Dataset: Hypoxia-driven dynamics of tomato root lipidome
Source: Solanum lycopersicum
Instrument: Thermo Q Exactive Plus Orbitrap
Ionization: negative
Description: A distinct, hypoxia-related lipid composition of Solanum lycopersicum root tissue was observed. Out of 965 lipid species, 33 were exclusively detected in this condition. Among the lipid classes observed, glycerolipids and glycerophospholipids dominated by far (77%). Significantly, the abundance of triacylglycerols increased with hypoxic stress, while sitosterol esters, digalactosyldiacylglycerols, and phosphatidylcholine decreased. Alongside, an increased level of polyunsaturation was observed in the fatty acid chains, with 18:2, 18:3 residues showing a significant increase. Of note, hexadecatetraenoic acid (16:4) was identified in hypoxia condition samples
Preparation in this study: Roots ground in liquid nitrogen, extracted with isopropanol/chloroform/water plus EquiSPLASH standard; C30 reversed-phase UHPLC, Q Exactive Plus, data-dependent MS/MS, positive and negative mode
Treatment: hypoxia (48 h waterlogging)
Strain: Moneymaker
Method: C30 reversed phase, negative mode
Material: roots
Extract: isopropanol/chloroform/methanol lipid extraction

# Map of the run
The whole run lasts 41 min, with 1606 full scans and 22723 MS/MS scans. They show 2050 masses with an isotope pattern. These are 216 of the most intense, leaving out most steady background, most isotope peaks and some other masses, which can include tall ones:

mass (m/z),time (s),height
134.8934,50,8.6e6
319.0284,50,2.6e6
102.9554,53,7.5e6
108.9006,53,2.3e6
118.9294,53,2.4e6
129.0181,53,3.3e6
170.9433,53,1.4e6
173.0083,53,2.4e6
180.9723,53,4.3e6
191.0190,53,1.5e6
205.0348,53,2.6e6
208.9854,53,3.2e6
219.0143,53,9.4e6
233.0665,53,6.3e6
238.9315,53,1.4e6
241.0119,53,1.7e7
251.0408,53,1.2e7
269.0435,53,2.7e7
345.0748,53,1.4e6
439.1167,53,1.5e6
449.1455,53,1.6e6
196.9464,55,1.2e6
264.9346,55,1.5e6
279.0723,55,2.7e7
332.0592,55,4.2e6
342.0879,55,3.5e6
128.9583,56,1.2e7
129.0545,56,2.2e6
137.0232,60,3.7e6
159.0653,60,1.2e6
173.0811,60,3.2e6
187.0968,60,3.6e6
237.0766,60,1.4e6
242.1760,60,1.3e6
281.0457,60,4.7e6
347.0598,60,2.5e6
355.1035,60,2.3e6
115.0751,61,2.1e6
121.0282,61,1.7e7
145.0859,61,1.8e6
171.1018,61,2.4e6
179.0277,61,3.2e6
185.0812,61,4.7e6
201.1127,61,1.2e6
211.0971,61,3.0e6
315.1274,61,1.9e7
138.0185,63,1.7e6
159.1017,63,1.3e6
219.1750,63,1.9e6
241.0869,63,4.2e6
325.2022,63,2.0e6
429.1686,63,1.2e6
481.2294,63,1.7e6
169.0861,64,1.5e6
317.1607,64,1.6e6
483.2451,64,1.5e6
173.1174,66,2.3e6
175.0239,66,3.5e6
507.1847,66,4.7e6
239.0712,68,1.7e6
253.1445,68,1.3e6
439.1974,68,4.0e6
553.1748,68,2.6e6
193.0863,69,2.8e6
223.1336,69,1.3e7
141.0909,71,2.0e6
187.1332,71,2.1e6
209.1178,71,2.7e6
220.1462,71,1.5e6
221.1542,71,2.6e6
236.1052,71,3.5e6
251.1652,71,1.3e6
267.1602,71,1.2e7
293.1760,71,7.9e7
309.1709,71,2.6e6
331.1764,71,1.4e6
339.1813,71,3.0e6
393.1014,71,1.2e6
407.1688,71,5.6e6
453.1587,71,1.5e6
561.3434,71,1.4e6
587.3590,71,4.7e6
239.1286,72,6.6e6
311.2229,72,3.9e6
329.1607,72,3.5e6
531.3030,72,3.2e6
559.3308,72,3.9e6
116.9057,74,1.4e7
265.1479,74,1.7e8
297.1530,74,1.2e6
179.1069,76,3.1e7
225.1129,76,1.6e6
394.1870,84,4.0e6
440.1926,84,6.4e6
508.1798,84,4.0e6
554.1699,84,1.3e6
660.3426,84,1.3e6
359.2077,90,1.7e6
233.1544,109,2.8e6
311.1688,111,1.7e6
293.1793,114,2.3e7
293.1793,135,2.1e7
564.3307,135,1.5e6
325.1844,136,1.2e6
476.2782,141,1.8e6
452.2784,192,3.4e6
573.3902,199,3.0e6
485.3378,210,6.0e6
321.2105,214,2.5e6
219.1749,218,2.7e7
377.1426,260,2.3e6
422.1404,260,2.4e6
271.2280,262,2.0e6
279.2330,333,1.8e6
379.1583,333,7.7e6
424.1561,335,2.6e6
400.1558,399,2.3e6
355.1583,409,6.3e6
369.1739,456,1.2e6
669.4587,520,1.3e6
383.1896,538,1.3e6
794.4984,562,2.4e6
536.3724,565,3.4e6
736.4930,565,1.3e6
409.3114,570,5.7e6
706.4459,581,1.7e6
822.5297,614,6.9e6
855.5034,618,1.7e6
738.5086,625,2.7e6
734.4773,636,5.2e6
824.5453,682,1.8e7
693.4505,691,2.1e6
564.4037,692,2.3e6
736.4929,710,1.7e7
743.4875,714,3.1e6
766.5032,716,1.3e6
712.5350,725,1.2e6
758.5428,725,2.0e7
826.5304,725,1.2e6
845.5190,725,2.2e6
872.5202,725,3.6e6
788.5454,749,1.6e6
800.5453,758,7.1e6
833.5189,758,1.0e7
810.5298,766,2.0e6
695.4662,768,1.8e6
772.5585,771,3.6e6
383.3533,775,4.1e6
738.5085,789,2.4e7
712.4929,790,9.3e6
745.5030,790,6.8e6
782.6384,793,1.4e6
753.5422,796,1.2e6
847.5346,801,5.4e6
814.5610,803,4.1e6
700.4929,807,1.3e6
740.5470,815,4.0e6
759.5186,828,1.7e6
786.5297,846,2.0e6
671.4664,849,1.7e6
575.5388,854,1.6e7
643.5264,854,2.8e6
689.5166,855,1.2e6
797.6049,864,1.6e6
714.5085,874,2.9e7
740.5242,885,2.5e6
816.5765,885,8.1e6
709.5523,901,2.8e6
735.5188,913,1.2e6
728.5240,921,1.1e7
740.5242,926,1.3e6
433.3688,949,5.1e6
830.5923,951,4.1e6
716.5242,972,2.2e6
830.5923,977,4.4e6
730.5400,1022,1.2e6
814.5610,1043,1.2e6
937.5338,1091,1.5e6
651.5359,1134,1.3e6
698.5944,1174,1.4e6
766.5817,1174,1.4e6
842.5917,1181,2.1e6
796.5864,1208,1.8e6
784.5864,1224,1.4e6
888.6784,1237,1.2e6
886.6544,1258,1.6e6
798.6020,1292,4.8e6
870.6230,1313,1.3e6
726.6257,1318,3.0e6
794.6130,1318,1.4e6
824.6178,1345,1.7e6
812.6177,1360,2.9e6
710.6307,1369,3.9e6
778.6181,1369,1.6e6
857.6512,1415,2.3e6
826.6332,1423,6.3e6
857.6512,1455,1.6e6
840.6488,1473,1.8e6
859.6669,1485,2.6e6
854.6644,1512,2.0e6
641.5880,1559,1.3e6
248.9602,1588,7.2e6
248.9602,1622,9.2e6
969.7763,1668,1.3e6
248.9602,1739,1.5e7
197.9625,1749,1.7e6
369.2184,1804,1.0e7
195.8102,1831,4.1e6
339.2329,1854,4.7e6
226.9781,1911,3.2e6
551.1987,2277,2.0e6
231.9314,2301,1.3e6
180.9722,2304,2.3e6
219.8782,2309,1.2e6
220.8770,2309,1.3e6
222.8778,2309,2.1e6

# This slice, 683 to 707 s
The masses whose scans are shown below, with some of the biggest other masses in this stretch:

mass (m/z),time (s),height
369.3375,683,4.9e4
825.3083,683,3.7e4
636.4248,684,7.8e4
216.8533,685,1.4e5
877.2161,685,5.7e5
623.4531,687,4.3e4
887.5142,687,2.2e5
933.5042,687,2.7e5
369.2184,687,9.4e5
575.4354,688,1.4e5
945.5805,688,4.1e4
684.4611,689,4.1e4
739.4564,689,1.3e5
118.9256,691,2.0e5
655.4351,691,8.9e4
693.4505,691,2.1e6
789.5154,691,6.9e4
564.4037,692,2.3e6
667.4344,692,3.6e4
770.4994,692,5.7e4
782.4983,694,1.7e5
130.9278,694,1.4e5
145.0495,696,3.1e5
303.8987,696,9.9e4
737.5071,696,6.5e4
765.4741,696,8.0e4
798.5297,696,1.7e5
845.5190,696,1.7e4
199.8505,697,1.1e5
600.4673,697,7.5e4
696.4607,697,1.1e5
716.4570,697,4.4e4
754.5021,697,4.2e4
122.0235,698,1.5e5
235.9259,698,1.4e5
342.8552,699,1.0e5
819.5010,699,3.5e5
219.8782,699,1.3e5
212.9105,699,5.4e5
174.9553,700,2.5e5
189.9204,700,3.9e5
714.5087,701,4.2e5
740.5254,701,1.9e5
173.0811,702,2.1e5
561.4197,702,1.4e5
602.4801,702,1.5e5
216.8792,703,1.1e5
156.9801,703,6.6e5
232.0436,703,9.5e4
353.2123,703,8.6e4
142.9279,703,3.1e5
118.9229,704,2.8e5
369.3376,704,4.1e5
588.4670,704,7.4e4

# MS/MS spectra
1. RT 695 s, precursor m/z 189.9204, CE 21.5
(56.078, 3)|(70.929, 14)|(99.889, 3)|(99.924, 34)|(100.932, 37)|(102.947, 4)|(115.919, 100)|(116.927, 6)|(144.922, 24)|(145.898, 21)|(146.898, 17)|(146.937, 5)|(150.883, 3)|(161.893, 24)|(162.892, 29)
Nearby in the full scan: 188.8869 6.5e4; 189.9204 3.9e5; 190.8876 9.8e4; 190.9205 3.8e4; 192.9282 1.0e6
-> Reads as inorganic or metal-containing ion. Estimated probability 0.80.

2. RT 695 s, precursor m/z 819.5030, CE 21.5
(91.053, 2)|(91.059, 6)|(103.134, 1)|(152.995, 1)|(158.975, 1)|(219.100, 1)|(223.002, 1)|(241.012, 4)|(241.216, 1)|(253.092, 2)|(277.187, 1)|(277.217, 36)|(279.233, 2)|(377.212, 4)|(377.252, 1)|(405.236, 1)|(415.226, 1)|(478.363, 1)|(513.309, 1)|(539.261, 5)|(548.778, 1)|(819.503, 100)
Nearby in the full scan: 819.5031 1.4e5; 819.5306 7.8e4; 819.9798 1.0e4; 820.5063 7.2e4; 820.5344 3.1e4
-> A weak lead: PI 33:2, C42H77O13P, [M-H]-. Estimated probability 0.64.
Peak formulas, by exact mass:
- 819.503 = precursor
- 377.212 = C25H29O3-
- 279.233 = C18H31O2-
- 277.217 = C18H29O2-
- 253.092 = C9H17O8-
- 241.012 = C6H10O8P-

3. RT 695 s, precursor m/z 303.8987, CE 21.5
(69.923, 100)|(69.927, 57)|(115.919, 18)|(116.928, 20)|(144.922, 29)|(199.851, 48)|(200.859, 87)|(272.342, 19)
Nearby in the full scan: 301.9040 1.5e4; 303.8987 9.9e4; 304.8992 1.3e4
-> Reads as inorganic or metal-containing ion. Estimated probability 0.80.

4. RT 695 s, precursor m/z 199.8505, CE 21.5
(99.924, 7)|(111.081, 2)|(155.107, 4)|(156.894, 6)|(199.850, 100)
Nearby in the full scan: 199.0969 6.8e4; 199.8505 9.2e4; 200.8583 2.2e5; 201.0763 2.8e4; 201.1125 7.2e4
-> Reads as inorganic or metal-containing ion. A better scan would help confirm this. Estimated probability 0.78.

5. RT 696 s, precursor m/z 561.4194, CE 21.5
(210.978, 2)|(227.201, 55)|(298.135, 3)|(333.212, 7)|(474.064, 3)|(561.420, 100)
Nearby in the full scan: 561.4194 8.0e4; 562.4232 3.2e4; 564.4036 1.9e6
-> Tentative composition C31H61O6S-. A better scan would help confirm this. Estimated probability 0.70.
Peak formulas, by exact mass:
- 561.420 = precursor
- 227.201 = C14H27O2-

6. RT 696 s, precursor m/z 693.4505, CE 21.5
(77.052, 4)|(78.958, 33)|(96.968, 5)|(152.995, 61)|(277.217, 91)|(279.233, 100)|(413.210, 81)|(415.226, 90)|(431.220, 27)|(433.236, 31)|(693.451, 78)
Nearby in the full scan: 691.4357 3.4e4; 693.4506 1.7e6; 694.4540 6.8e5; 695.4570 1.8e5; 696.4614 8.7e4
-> The fragments point to phosphatidic acid: PA 18:2_18:3, C39H67O8P, [M-H]-.
Peak formulas, by exact mass:
- 693.451 = precursor
- 433.236 = C21H38O7P-
- 431.220 = C21H36O7P-
- 415.226 = C21H36O6P-
- 413.210 = C21H34O6P-
- 279.233 = C18H31O2-
- 277.217 = C18H29O2-
- 152.995 = C3H6O5P-

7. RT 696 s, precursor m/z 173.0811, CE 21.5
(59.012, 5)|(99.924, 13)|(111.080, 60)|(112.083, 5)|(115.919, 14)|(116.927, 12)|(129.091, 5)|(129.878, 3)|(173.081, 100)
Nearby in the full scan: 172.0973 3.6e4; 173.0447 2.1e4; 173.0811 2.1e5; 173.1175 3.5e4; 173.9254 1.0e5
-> Reads as inorganic or metal-containing ion. A better scan would help confirm this. Estimated probability 0.78.

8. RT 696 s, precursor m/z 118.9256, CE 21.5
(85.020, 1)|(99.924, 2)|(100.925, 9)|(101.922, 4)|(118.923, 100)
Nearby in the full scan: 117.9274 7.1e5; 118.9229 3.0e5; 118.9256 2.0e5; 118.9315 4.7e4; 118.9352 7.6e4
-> Reads as inorganic or metal-containing ion. Estimated probability 0.80. The spectrum may be mixed.

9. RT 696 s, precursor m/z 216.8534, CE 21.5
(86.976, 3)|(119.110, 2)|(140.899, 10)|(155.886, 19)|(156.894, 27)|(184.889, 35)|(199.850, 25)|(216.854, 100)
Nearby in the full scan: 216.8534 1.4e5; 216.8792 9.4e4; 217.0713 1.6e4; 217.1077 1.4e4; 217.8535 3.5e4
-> Reads as inorganic or metal-containing ion. Estimated probability 0.80.

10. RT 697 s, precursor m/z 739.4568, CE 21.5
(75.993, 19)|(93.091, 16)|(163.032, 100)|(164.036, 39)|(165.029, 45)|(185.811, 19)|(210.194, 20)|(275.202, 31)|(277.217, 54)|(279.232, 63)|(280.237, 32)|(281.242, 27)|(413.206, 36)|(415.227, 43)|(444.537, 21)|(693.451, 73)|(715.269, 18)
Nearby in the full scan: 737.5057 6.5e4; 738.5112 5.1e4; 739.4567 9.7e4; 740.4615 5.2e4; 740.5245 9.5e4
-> Elutes with scan 6, and the two masses fit one molecule, C39H67O8P, as [M-H]- there and [M+HCOO]- here. The ion is then C40H68O10P-.

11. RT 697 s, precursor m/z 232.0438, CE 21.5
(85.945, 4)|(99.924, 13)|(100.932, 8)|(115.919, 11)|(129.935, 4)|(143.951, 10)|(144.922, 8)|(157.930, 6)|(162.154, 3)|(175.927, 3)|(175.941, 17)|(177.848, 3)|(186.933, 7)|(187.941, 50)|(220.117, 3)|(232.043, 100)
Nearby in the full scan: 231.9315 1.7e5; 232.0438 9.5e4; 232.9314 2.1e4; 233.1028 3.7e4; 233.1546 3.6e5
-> Reads as inorganic or metal-containing ion. Estimated probability 0.80. The spectrum may be mixed.

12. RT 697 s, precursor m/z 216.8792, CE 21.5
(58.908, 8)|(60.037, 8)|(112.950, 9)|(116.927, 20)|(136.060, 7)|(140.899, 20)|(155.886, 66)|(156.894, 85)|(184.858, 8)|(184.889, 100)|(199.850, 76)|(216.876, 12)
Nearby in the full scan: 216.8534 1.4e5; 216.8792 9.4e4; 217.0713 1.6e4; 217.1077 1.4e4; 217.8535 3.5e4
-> Reads as inorganic or metal-containing ion. Estimated probability 0.80. The spectrum may be mixed.

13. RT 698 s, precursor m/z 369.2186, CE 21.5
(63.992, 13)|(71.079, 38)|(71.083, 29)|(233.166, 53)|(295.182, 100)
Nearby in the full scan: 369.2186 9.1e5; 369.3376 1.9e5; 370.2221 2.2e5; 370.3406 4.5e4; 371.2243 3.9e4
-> Tentative composition C22H29N2O3-. A better scan would help confirm this. Estimated probability 0.76.
Peak formulas, by exact mass:
- 295.182 = C19H23N2O- loss of C3H6O2
- 233.166 = C14H21N2O- loss of C8H8O2

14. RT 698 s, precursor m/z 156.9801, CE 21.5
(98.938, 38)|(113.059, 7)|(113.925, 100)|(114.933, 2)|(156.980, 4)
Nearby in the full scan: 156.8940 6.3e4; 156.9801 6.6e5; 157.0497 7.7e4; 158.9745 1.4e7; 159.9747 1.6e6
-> Reads as inorganic or metal-containing ion. Estimated probability 0.80.

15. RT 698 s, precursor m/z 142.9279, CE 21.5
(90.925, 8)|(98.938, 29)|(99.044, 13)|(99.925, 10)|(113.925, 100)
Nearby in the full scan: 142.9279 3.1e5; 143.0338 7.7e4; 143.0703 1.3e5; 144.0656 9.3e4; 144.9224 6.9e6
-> Reads as inorganic or metal-containing ion. Estimated probability 0.80.

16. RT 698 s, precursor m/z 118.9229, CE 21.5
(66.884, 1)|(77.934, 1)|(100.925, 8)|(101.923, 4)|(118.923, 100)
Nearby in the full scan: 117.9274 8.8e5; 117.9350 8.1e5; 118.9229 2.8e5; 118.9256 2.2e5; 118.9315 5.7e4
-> Reads as inorganic or metal-containing ion. Estimated probability 0.65. The spectrum may be mixed.

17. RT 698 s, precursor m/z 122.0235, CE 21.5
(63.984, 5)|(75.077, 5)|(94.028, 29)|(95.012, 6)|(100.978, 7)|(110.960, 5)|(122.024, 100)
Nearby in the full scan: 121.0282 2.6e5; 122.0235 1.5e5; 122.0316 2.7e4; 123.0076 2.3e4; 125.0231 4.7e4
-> Precursor loses HCN to 95.012, CO to 94.028. Formula: undetermined. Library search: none.

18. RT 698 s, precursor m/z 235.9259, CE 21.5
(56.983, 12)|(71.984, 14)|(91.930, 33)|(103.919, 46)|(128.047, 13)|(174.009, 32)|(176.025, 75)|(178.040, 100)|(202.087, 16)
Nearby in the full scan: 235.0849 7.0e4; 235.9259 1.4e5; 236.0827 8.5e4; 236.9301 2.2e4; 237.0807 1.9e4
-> Reads as inorganic or metal-containing ion. A better scan would help confirm this. Estimated probability 0.78.

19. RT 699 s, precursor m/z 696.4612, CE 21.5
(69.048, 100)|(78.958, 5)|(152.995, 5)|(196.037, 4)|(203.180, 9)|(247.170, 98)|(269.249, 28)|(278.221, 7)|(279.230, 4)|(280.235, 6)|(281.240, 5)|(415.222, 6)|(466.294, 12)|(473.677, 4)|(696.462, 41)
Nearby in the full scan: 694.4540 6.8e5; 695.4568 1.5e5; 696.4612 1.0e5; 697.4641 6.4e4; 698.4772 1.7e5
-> phosphatidylethanolamine; PE 16:4_17:0; C38H68NO8P; [M-H]-. Double-bond positions are not determined.
Peak formulas, by exact mass:
- 696.462 = precursor
- 466.294 = C22H45NO7P-
- 269.249 = C17H33O2-
- 247.170 = C16H23O2-
- 203.180 = C15H23-
- 152.995 = C3H6O5P-

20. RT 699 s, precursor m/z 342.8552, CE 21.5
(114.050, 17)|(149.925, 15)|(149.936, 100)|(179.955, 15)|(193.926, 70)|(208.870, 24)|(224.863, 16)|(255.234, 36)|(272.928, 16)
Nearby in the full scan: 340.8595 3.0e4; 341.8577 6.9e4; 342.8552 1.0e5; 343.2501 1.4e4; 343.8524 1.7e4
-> Reads as inorganic or metal-containing ion. A better scan would help confirm this. Estimated probability 0.78.

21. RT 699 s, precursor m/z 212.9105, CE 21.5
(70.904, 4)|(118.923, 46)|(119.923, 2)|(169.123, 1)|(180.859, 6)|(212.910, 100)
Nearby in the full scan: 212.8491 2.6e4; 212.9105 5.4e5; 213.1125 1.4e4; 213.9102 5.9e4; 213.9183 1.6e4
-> Reads as inorganic or metal-containing ion. Estimated probability 0.80.

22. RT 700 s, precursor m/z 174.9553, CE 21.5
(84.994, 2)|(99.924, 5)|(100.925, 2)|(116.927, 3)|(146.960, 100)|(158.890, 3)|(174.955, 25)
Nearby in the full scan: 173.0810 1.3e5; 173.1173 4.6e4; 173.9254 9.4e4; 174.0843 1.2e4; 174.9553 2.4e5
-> Tentative composition C4ClN2O4-. Estimated probability 0.63.
Chance of each structure for C4HClN2O4 [M-H]-:
- 1-chloro-1,3-diazinane-2,4,5,6-tetrone, O=C1NC(=O)N(Cl)C(=O)C1=O (0.13)
- O=C1NC(=O)C(=O)N(Cl)C1=O (in silico) (0.09)
- none of these (0.78)
Peak formulas, by exact mass:
- 174.955 = precursor
- 146.960 = C3ClN2O3- loss of CO

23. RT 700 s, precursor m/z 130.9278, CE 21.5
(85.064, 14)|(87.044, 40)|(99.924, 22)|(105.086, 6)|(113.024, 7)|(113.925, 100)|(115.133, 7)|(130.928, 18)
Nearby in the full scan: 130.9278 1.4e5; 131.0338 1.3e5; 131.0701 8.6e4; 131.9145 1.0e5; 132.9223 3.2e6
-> Reads as inorganic or metal-containing ion. Estimated probability 0.80. The spectrum may be mixed.

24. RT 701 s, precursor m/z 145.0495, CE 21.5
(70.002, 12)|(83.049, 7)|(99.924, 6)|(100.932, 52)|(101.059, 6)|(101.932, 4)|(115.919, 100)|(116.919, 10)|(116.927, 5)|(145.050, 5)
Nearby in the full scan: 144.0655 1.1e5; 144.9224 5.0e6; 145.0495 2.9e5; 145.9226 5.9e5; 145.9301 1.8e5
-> Reads as inorganic or metal-containing ion. Estimated probability 0.80. The spectrum may be mixed.

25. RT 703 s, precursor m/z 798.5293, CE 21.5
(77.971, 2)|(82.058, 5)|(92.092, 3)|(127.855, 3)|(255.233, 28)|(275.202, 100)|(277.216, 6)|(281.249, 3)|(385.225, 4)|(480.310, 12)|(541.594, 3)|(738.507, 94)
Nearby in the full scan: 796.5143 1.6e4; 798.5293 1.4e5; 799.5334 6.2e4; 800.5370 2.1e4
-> PC 16:0_18:4, C42H76NO8P, [M+HCOO]-; phosphatidylcholine by its class-specific fragments.
Peak formulas, by exact mass:
- 738.507 = C41H73NO8P- loss of C2H4O2
- 480.310 = C23H47NO7P-
- 277.216 = C18H29O2-
- 275.202 = C18H27O2-
- 255.233 = C16H31O2-

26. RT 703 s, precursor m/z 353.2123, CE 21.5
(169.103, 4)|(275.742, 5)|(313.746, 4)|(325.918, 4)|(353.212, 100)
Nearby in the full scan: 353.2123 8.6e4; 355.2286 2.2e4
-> Tentative composition C23H29O3-.

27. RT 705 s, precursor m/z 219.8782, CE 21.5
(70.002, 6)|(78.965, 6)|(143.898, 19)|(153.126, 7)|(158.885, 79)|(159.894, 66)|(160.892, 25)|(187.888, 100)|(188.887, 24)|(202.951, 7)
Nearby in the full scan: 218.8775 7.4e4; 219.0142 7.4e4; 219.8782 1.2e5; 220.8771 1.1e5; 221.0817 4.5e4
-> Reads as inorganic or metal-containing ion. Estimated probability 0.80.

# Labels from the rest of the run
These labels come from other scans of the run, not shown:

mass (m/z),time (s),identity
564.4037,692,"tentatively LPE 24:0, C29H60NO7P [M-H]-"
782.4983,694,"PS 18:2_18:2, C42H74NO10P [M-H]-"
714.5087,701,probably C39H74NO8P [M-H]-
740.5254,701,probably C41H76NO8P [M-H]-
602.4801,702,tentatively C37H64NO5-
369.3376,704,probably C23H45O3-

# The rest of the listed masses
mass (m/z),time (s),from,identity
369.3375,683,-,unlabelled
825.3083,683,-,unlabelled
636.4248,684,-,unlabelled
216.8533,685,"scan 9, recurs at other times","probably an inorganic or metal-containing ion (perhaps background, or a peak's tail)"
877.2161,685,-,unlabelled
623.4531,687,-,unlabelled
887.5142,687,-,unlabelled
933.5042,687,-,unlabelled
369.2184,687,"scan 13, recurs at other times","tentatively C22H29N2O3- (perhaps background, or a peak's tail)"
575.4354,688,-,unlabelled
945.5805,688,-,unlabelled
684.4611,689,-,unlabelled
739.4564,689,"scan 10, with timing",probably [M+HCOO]- of the molecule that gives 693.4505 (PA 18:2_18:3)
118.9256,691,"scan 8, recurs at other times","probably an inorganic or metal-containing ion (perhaps background, or a peak's tail)"
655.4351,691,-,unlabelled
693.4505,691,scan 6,"PA 18:2_18:3, C39H67O8P [M-H]-"
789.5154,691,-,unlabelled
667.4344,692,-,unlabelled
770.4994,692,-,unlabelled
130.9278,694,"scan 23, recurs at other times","probably an inorganic or metal-containing ion (perhaps background, or a peak's tail)"
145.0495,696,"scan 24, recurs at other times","probably an inorganic or metal-containing ion (perhaps background, or a peak's tail)"
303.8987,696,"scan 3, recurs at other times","probably an inorganic or metal-containing ion (perhaps background, or a peak's tail)"
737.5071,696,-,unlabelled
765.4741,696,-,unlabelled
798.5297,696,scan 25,"PC 16:0_18:4, C42H76NO8P [M+HCOO]-"
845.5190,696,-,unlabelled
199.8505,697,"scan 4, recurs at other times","probably an inorganic or metal-containing ion (perhaps background, or a peak's tail)"
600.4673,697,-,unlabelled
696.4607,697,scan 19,"PE 16:4_17:0, C38H68NO8P [M-H]-"
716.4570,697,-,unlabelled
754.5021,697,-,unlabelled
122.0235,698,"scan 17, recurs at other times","unlabelled (perhaps background, or a peak's tail)"
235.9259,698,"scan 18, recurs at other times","probably an inorganic or metal-containing ion (perhaps background, or a peak's tail)"
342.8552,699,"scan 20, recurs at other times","probably an inorganic or metal-containing ion (perhaps background, or a peak's tail)"
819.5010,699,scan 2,"tentatively PI 33:2, C42H77O13P [M-H]-"
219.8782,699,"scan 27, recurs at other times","probably an inorganic or metal-containing ion (perhaps background, or a peak's tail)"
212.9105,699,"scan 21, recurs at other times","probably an inorganic or metal-containing ion (perhaps background, or a peak's tail)"
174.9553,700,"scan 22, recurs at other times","tentatively C4ClN2O4- (perhaps background, or a peak's tail)"
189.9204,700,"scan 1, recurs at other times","probably an inorganic or metal-containing ion (perhaps background, or a peak's tail)"
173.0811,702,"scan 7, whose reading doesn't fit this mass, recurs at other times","unlabelled (perhaps background, or a peak's tail)"
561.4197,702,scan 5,tentatively C31H61O6S-
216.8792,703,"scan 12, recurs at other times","probably an inorganic or metal-containing ion (perhaps background, or a peak's tail)"
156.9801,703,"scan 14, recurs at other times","probably an inorganic or metal-containing ion (perhaps background, or a peak's tail)"
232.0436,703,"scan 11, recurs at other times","probably an inorganic or metal-containing ion (perhaps background, or a peak's tail)"
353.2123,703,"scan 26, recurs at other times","tentatively C23H29O3- (perhaps background, or a peak's tail)"
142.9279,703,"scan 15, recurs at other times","probably an inorganic or metal-containing ion (perhaps background, or a peak's tail)"
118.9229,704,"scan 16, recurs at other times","probably an inorganic or metal-containing ion (perhaps background, or a peak's tail)"
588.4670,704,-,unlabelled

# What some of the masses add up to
- At 691 s, 2 masses probably come from one molecule, PA 18:2_18:3 (C39H67O8P): 693.4505 [M-H]- and 739.4564 [M+HCOO]-.